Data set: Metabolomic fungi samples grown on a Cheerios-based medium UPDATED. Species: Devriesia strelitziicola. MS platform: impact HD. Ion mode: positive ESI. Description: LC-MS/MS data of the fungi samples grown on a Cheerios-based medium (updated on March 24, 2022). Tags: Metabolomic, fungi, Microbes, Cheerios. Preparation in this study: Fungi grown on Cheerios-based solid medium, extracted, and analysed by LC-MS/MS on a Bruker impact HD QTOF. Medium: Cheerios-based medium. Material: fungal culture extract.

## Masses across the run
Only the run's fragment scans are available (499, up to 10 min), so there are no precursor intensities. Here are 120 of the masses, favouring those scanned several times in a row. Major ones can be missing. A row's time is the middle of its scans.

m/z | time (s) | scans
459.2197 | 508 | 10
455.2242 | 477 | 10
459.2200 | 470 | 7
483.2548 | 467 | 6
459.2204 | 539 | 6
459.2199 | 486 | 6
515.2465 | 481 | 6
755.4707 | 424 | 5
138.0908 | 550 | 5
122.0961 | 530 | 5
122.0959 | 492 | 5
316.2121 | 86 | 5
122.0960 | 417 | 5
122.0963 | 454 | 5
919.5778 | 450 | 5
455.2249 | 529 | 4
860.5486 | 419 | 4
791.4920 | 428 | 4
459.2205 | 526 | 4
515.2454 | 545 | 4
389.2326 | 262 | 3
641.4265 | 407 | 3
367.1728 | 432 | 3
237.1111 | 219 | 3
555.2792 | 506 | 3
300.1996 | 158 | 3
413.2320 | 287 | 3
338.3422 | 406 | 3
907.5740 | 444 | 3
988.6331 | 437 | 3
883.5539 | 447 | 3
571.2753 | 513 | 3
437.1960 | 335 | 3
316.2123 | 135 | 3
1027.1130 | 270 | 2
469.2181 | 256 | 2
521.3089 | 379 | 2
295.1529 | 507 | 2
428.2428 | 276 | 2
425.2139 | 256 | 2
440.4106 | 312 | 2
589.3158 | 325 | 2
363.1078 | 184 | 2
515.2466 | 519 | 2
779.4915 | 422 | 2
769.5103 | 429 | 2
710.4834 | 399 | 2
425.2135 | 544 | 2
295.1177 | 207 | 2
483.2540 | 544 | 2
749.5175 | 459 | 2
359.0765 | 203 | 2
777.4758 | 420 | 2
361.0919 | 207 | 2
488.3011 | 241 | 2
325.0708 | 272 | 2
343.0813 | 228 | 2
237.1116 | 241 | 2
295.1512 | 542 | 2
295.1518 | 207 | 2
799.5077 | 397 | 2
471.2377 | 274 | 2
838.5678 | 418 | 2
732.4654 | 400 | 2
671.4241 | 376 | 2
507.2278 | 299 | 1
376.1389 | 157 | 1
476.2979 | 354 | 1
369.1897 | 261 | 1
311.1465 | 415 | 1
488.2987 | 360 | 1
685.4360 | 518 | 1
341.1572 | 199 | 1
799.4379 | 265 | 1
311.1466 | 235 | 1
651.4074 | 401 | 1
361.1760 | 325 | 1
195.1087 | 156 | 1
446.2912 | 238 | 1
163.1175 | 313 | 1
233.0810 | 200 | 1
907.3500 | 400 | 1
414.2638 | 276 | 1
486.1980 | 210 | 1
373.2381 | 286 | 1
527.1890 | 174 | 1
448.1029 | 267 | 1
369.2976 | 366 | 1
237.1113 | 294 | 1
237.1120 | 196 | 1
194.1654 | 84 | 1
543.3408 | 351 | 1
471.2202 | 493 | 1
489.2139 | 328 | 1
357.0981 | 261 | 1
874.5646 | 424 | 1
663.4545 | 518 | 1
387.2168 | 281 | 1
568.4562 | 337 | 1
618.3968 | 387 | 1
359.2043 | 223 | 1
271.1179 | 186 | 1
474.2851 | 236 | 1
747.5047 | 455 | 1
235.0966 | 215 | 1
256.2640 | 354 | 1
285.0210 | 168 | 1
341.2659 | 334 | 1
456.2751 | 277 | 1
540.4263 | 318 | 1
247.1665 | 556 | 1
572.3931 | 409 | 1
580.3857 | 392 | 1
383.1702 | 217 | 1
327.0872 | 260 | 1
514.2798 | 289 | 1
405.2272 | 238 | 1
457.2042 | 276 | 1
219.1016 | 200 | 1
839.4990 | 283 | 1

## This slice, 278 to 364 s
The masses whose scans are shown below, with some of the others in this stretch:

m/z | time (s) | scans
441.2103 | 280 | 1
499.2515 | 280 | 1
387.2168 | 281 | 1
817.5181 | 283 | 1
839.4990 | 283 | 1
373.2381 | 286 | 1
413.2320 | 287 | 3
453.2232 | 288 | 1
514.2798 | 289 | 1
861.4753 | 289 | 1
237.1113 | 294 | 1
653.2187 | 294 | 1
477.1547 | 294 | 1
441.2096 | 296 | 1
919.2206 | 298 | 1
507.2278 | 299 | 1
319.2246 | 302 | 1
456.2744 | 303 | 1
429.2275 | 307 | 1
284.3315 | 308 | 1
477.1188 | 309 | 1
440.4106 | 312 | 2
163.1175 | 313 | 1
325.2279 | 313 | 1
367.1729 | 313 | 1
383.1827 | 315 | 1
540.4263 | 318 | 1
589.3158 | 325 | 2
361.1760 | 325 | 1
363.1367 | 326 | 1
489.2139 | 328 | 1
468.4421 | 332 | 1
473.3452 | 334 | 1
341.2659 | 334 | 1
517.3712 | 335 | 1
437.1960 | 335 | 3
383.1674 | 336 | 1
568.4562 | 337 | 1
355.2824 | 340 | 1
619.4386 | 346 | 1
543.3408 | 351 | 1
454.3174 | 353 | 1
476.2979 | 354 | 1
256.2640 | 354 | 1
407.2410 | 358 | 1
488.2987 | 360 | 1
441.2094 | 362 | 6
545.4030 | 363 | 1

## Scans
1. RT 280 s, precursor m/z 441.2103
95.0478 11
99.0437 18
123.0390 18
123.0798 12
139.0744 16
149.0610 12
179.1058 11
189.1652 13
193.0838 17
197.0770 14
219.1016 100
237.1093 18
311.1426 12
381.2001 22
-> Low-mass fragments fit 99.0437 C5H7O2+.

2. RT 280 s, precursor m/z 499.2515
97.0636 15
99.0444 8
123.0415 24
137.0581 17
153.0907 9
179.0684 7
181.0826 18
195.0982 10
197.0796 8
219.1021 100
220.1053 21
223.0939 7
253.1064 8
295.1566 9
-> Low-mass fragments fit 99.0444 C5H7O2+.

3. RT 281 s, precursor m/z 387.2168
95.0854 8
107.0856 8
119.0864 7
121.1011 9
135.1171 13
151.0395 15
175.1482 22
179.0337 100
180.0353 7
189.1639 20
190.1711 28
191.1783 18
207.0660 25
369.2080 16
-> Ion C23H31O5+, likely [M+H]+ of C23H30O5; structure open.
Chance of each structure for C23H30O5 [M+H]+:
Stachybotrydial, CC1CCC2C(C)(C)C(O)CCC2(C)C12Cc1c(O)cc(C=O)c(C=O)c1O2, p=0.23
Stachybotrane A, CC1CCC2C(C)(C)C(O)CCC2(C)C12Cc1c(O)cc3c(c1O2)COC3=O, p=0.13
Stachartin B, CC1CCC2C(C)(C)C(O)CCC2(C)C12Cc1c(O)cc3c(c1O2)C(=O)OC3, p=0.11
other, p=0.53
Fragment ions:
207.0660: C11H11O4+
190.1711: C14H22+•
189.1639: C14H21+
179.0337: C9H7O4+
175.1482: C13H19+
151.0395: C8H7O3+
135.1171: C10H15+
121.1011: C9H13+
119.0864: C9H11+
107.0856: C8H11+
95.0854: C7H11+

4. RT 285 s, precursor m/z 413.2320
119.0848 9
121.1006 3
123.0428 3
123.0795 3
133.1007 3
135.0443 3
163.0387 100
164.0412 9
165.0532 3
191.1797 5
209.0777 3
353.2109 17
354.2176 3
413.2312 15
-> Tentatively Stachybotrysin B, CC(=O)OC1CCC2(C)C(CCC(C)C23Cc2c(O)cc(CO)c(C=O)c2O3)C1(C)C or a related isomer (C25H34O6, [M+H-H2O]+).
Chance of each structure for C25H34O6 [M+H-H2O]+:
Stachybotrysin B, CC(=O)OC1CCC2(C)C(CCC(C)C23Cc2c(O)cc(CO)c(C=O)c2O3)C1(C)C, p=0.06
Myrothecisin C, CC(=O)OC1CC=C2C(CCC(C)C2(C)Cc2c(O)cc(CO)c(C=O)c2O)C1(C)C, p=0.05
other, p=0.89
Fragment ions:
413.2312: precursor
353.2109: C23H29O3+
191.1797: C14H23+
163.0387: C9H7O3+
119.0848: C9H11+

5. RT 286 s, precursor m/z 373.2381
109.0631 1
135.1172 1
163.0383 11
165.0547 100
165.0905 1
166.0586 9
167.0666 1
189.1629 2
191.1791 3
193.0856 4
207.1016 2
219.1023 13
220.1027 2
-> Ion C23H33O4+, likely [M+H]+ of C23H32O4; structure open. Likely class: Prenol lipids.
Chance of each structure for C23H32O4 [M+H]+:
LL-Z1272.Episilon, CC(=CCc1c(O)cc(C)c(C=O)c1O)CCC1(C)C(C)CCC(=O)C1C, p=0.23
Cc1cc(O)c2c(c1C=O)OC1(C2)C(C)CCC2C(C)(C)C(O)CCC21C, p=0.17
CC1=C(Cc2c(O)cc(C)c(C=O)c2O)C2(C)CCC(O)C(C)(C)C2CC1, p=0.05
other, p=0.55
Fragment ions:
219.1023: C13H15O3+
165.0547: C9H9O3+
163.0383: C9H7O3+

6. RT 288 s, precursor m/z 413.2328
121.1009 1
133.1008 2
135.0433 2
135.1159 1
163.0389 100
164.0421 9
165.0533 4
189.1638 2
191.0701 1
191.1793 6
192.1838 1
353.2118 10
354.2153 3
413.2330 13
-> Tentatively Stachybotrysin B, CC(=O)OC1CCC2(C)C(CCC(C)C23Cc2c(O)cc(CO)c(C=O)c2O3)C1(C)C or a related isomer (C25H34O6, [M+H-H2O]+).
Chance of each structure for C25H34O6 [M+H-H2O]+:
Stachybotrysin B, CC(=O)OC1CCC2(C)C(CCC(C)C23Cc2c(O)cc(CO)c(C=O)c2O3)C1(C)C, p=0.06
Myrothecisin C, CC(=O)OC1CC=C2C(CCC(C)C2(C)Cc2c(O)cc(CO)c(C=O)c2O)C1(C)C, p=0.05
other, p=0.89
Fragment ions:
413.2330: precursor
353.2118: C23H29O3+
191.1793: C14H23+
163.0389: C9H7O3+

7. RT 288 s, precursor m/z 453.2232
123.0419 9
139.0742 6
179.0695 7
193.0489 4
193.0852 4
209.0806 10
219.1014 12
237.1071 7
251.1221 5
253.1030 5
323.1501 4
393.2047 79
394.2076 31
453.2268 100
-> Best ion formula, uncertain: C25H34NaO6+. This scan alone may not settle the call.
Fragment ions:
453.2268: precursor
393.2047: C23H30NaO4+
219.1014: C13H15O3+
193.0852: C11H13O3+
193.0489: C10H9O4+
179.0695: C10H11O3+

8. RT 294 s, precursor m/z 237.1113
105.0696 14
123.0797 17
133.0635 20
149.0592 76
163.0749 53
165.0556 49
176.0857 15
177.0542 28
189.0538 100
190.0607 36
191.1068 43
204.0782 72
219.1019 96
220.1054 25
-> Ion C13H17O4+, likely [M+H]+ of C13H16O4; structure open.
Fragment ions:
219.1019: C13H15O3+
204.0782: C12H12O3+•
191.1068: C12H15O2+
189.0538: C11H9O3+
177.0542: C10H9O3+
165.0556: C9H9O3+
163.0749: C10H11O2+
149.0592: C9H9O2+
123.0797: C8H11O+
105.0696: C8H9+

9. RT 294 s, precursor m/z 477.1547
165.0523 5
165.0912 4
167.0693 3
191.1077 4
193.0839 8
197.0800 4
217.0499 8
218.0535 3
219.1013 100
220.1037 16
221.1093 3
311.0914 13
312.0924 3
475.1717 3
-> Best ion formula, uncertain: C27H25O8+. This scan alone may not settle the call.
Fragment ions:
311.0914: C18H15O5+
219.1013: C13H15O3+
217.0499: C12H9O4+

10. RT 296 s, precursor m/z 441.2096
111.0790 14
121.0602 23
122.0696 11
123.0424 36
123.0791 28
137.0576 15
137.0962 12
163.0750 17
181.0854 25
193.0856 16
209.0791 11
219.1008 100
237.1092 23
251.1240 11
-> Low-mass fragments fit 137.0962 C9H13O+.

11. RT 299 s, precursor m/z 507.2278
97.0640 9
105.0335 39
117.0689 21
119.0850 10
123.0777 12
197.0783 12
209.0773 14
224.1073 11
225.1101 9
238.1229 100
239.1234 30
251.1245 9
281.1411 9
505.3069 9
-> Likely Asperphenamate, O=C(NC(COC(=O)C(Cc1ccccc1)NC(=O)c1ccccc1)Cc1ccccc1)c1ccccc1 (C32H30N2O4, [M+H]+). Likely class: Carboxylic acids and derivatives.
Chance of each structure for C32H30N2O4 [M+H]+:
Asperphenamate, O=C(NC(COC(=O)C(Cc1ccccc1)NC(=O)c1ccccc1)Cc1ccccc1)c1ccccc1, p=0.79
other, p=0.21
Fragment ions:
238.1229: C16H16NO+
224.1073: C15H14NO+
119.0850: C9H11+
117.0689: C9H9+
105.0335: C7H5O+ benzoyl
97.0640: C6H9O+

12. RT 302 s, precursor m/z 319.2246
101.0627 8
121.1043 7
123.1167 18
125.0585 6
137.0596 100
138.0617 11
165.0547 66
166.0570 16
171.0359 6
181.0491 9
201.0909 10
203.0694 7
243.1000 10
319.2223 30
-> Ion formula C18H32NaO3+; adduct and structure open. Another ion of the same compound would help confirm this.
Fragment ions:
319.2223: precursor
123.1167: C9H15+

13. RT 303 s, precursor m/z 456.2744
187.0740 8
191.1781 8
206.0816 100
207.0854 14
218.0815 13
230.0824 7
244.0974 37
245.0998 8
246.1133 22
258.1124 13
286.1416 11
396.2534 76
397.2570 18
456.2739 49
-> Ion C27H38NO5+, likely [M+H]+ of C27H37NO5; structure open.
Fragment ions:
456.2739: precursor
396.2534: C25H34NO3+
258.1124: C15H16NO3+
246.1133: C14H16NO3+
244.0974: C14H14NO3+
218.0815: C12H12NO3+
206.0816: C11H12NO3+

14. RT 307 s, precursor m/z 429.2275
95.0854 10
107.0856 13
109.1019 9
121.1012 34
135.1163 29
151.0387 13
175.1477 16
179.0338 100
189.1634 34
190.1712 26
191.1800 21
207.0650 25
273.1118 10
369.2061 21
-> C25H32O6, [M+H]+: CC(=O)OC1CCC2(C)C(CCC(C)C23Cc2c(O)cc4c(c2O3)COC4=O)C1(C)C or an isomer (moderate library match). Belongs to Organoheterocyclic compounds / Isocoumarans.
Fragment ions:
369.2061: C23H29O4+
273.1118: C16H17O4+
207.0650: C11H11O4+
191.1800: C14H23+
190.1712: C14H22+•
189.1634: C14H21+
179.0338: C9H7O4+
175.1477: C13H19+
151.0387: C8H7O3+
135.1163: C10H15+
121.1012: C9H13+
109.1019: C8H13+
107.0856: C8H11+
95.0854: C7H11+

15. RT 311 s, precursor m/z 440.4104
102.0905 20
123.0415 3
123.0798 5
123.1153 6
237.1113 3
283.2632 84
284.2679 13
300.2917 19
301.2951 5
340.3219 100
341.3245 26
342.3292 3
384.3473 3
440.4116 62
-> Ion C27H54NO3+, likely [M+H]+ of C27H53NO3; structure open.
Chance of each structure for C27H53NO3 [M+H]+:
CCCCCCCCCCCCCCCC(=O)OCCN1C(C)(C)CC(O)CC1(C)C (in silico), p=0.20
other, p=0.80
Fragment ions:
440.4116: precursor
340.3219: C21H42NO2+
283.2632: C18H35O2+
123.0798: C8H11O+
102.0905: C5H12NO+

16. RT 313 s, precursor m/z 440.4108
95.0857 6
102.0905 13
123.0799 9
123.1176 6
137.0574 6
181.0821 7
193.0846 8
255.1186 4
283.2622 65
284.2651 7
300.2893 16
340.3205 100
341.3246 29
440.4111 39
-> Ion C27H54NO3+, likely [M+H]+ of C27H53NO3; structure open. Likely class: Fatty Acyls.
Chance of each structure for C27H53NO3 [M+H]+:
CCCCCCCCCCCCCCCC(=O)OCCN1C(C)(C)CC(O)CC1(C)C (in silico), p=0.21
other, p=0.79
Fragment ions:
440.4111: precursor
340.3205: C21H42NO2+
300.2893: C18H38NO2+
283.2622: C18H35O2+
123.1176: C9H15+
123.0799: C8H11O+
102.0905: C5H12NO+
95.0857: C7H11+

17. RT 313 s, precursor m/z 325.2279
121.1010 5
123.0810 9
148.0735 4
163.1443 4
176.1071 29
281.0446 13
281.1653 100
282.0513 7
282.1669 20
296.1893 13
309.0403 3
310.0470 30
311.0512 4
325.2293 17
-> Best ion formula, uncertain: C21H29N2O+. This scan alone may not settle the call.
Fragment ions:
325.2293: precursor
281.1653: C18H21N2O+
176.1071: C11H14NO+
123.0810: C8H11O+
121.1010: C9H13+

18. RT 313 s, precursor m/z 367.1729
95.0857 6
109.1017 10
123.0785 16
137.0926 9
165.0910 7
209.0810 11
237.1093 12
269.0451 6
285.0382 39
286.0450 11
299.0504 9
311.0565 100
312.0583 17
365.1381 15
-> Low-mass fragments fit 165.0910 C10H13O2+, 109.1017 C8H13+, 95.0857 C7H11+.

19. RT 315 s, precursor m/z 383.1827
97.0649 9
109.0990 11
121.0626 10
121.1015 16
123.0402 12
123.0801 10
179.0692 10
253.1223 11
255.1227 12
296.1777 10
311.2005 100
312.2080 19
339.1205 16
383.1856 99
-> Low-mass fragments fit 123.0801 C8H11O+, 121.1015 C9H13+, 97.0649 C6H9O+.

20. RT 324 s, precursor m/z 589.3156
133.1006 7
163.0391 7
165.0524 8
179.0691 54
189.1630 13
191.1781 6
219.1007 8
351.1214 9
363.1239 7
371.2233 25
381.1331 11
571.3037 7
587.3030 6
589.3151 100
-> Losses from the precursor: H2O to 571.3037.

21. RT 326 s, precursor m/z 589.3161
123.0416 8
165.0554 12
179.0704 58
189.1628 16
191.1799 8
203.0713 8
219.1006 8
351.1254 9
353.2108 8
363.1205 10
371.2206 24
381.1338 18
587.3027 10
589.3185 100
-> Best ion formula, uncertain: C36H45O7+.
Fragment ions:
589.3185: precursor
381.1338: C22H21O6+
371.2206: C23H31O4+
353.2108: C23H29O3+
219.1006: C13H15O3+
191.1799: C14H23+
189.1628: C14H21+
179.0704: C10H11O3+
165.0554: C9H9O3+

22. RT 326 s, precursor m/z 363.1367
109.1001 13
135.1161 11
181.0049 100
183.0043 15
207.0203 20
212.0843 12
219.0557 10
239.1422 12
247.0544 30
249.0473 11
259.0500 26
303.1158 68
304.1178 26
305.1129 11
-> Losses from the precursor: C2H4O2 to 303.1158.

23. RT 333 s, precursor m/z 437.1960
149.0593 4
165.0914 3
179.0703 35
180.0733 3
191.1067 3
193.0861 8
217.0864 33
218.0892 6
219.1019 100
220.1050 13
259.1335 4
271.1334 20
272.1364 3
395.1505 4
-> Best ion formula, uncertain: C26H29O6+.
Fragment ions:
271.1334: C17H19O3+
219.1019: C13H15O3+
217.0864: C13H13O3+
193.0861: C11H13O3+
179.0703: C10H11O3+

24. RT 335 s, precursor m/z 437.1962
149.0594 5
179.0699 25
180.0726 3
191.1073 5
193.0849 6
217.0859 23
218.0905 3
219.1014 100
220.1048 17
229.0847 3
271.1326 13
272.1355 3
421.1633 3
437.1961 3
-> Best ion formula, uncertain: C26H29O6+.
Fragment ions:
437.1961: precursor
271.1326: C17H19O3+
219.1014: C13H15O3+
217.0859: C13H13O3+
193.0849: C11H13O3+
191.1073: C12H15O2+
179.0699: C10H11O3+
149.0594: C9H9O2+

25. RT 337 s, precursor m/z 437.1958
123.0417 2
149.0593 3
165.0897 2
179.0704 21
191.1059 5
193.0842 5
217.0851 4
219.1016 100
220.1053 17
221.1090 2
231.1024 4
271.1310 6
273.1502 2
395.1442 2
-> Best ion formula, uncertain: C26H29O6+.
Fragment ions:
231.1024: C14H15O3+
219.1016: C13H15O3+
191.1059: C12H15O2+
179.0704: C10H11O3+

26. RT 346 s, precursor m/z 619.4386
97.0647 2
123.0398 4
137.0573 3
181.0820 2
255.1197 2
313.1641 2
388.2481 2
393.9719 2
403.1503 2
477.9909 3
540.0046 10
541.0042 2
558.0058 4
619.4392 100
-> Low-mass fragments fit 97.0647 C6H9O+.

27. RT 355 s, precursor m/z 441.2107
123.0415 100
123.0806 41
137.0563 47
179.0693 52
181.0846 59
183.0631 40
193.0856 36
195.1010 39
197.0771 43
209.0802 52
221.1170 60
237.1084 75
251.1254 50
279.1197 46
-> Best ion formula, uncertain: C22H33O9+. This scan alone may not settle the call.

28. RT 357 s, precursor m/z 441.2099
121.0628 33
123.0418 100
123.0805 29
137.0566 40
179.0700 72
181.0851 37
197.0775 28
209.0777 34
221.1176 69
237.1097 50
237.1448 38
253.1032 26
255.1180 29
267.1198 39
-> Ion C20H34NaO9+, likely [M+Na]+ of C20H34O9; structure open. This scan alone may not settle the call.
Fragment ions:
267.1198: C12H20NaO5+
221.1176: C13H17O3+
197.0775: C8H14NaO4+
179.0700: C10H11O3+
123.0805: C8H11O+
121.0628: C6H10NaO+

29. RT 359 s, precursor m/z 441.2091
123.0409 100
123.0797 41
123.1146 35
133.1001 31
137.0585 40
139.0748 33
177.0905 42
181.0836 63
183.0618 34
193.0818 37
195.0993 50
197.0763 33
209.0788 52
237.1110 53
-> Best ion formula, uncertain: C20H34NaO9+. This scan alone may not settle the call.
Fragment ions:
195.0993: C9H16NaO3+
183.0618: C7H12NaO4+
177.0905: C11H13O2+
139.0748: C8H11O2+
123.0797: C8H11O+

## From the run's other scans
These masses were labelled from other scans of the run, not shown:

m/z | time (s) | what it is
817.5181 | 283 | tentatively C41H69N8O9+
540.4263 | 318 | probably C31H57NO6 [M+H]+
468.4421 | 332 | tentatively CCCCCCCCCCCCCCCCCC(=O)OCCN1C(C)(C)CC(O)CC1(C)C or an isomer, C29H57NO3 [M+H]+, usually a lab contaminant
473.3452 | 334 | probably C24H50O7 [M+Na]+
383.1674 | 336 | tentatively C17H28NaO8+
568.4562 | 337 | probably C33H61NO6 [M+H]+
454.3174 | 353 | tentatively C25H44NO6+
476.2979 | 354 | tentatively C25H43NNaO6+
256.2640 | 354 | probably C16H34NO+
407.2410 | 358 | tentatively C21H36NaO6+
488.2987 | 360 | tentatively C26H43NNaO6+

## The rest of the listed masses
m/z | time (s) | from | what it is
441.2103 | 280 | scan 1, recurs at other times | unknown (perhaps background, or a peak's tail)
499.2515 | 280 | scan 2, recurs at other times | unknown (perhaps background, or a peak's tail)
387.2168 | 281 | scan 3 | probably C23H30O5 [M+H]+
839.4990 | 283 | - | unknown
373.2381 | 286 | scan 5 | probably C23H32O4 [M+H]+
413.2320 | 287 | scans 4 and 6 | tentatively Stachybotrysin B or an isomer, C25H34O6 [M+H-H2O]+
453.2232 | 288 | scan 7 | tentatively C25H34NaO6+
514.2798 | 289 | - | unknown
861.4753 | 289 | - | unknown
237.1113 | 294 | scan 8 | probably C13H16O4 [M+H]+
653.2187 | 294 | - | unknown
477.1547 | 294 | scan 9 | tentatively C27H25O8+
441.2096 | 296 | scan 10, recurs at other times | unknown (perhaps background, or a peak's tail)
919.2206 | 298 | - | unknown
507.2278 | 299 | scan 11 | likely Asperphenamate, C32H30N2O4 [M+H]+
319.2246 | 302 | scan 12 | probably C18H32NaO3+
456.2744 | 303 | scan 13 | probably C27H37NO5 [M+H]+
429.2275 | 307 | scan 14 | tentatively CC(=O)OC1CCC2(C)C(CCC(C)C23Cc2c(O)cc4c(c2O3)COC4=O)C1(C)C or an isomer, C25H32O6 [M+H]+
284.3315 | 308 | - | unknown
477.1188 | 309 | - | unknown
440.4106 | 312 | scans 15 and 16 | probably C27H53NO3 [M+H]+
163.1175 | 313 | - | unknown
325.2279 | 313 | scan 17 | tentatively C21H29N2O+
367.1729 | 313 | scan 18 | unknown
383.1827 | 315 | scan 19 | unknown
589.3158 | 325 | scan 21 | tentatively C36H45O7+
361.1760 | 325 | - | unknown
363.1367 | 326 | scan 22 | unknown
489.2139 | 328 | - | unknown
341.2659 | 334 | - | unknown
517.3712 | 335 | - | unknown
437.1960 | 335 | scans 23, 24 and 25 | tentatively C26H29O6+
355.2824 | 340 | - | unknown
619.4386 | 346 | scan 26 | unknown
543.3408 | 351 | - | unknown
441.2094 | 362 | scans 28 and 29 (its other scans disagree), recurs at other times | probably C20H34O9 [M+Na]+ (perhaps background, or a peak's tail)
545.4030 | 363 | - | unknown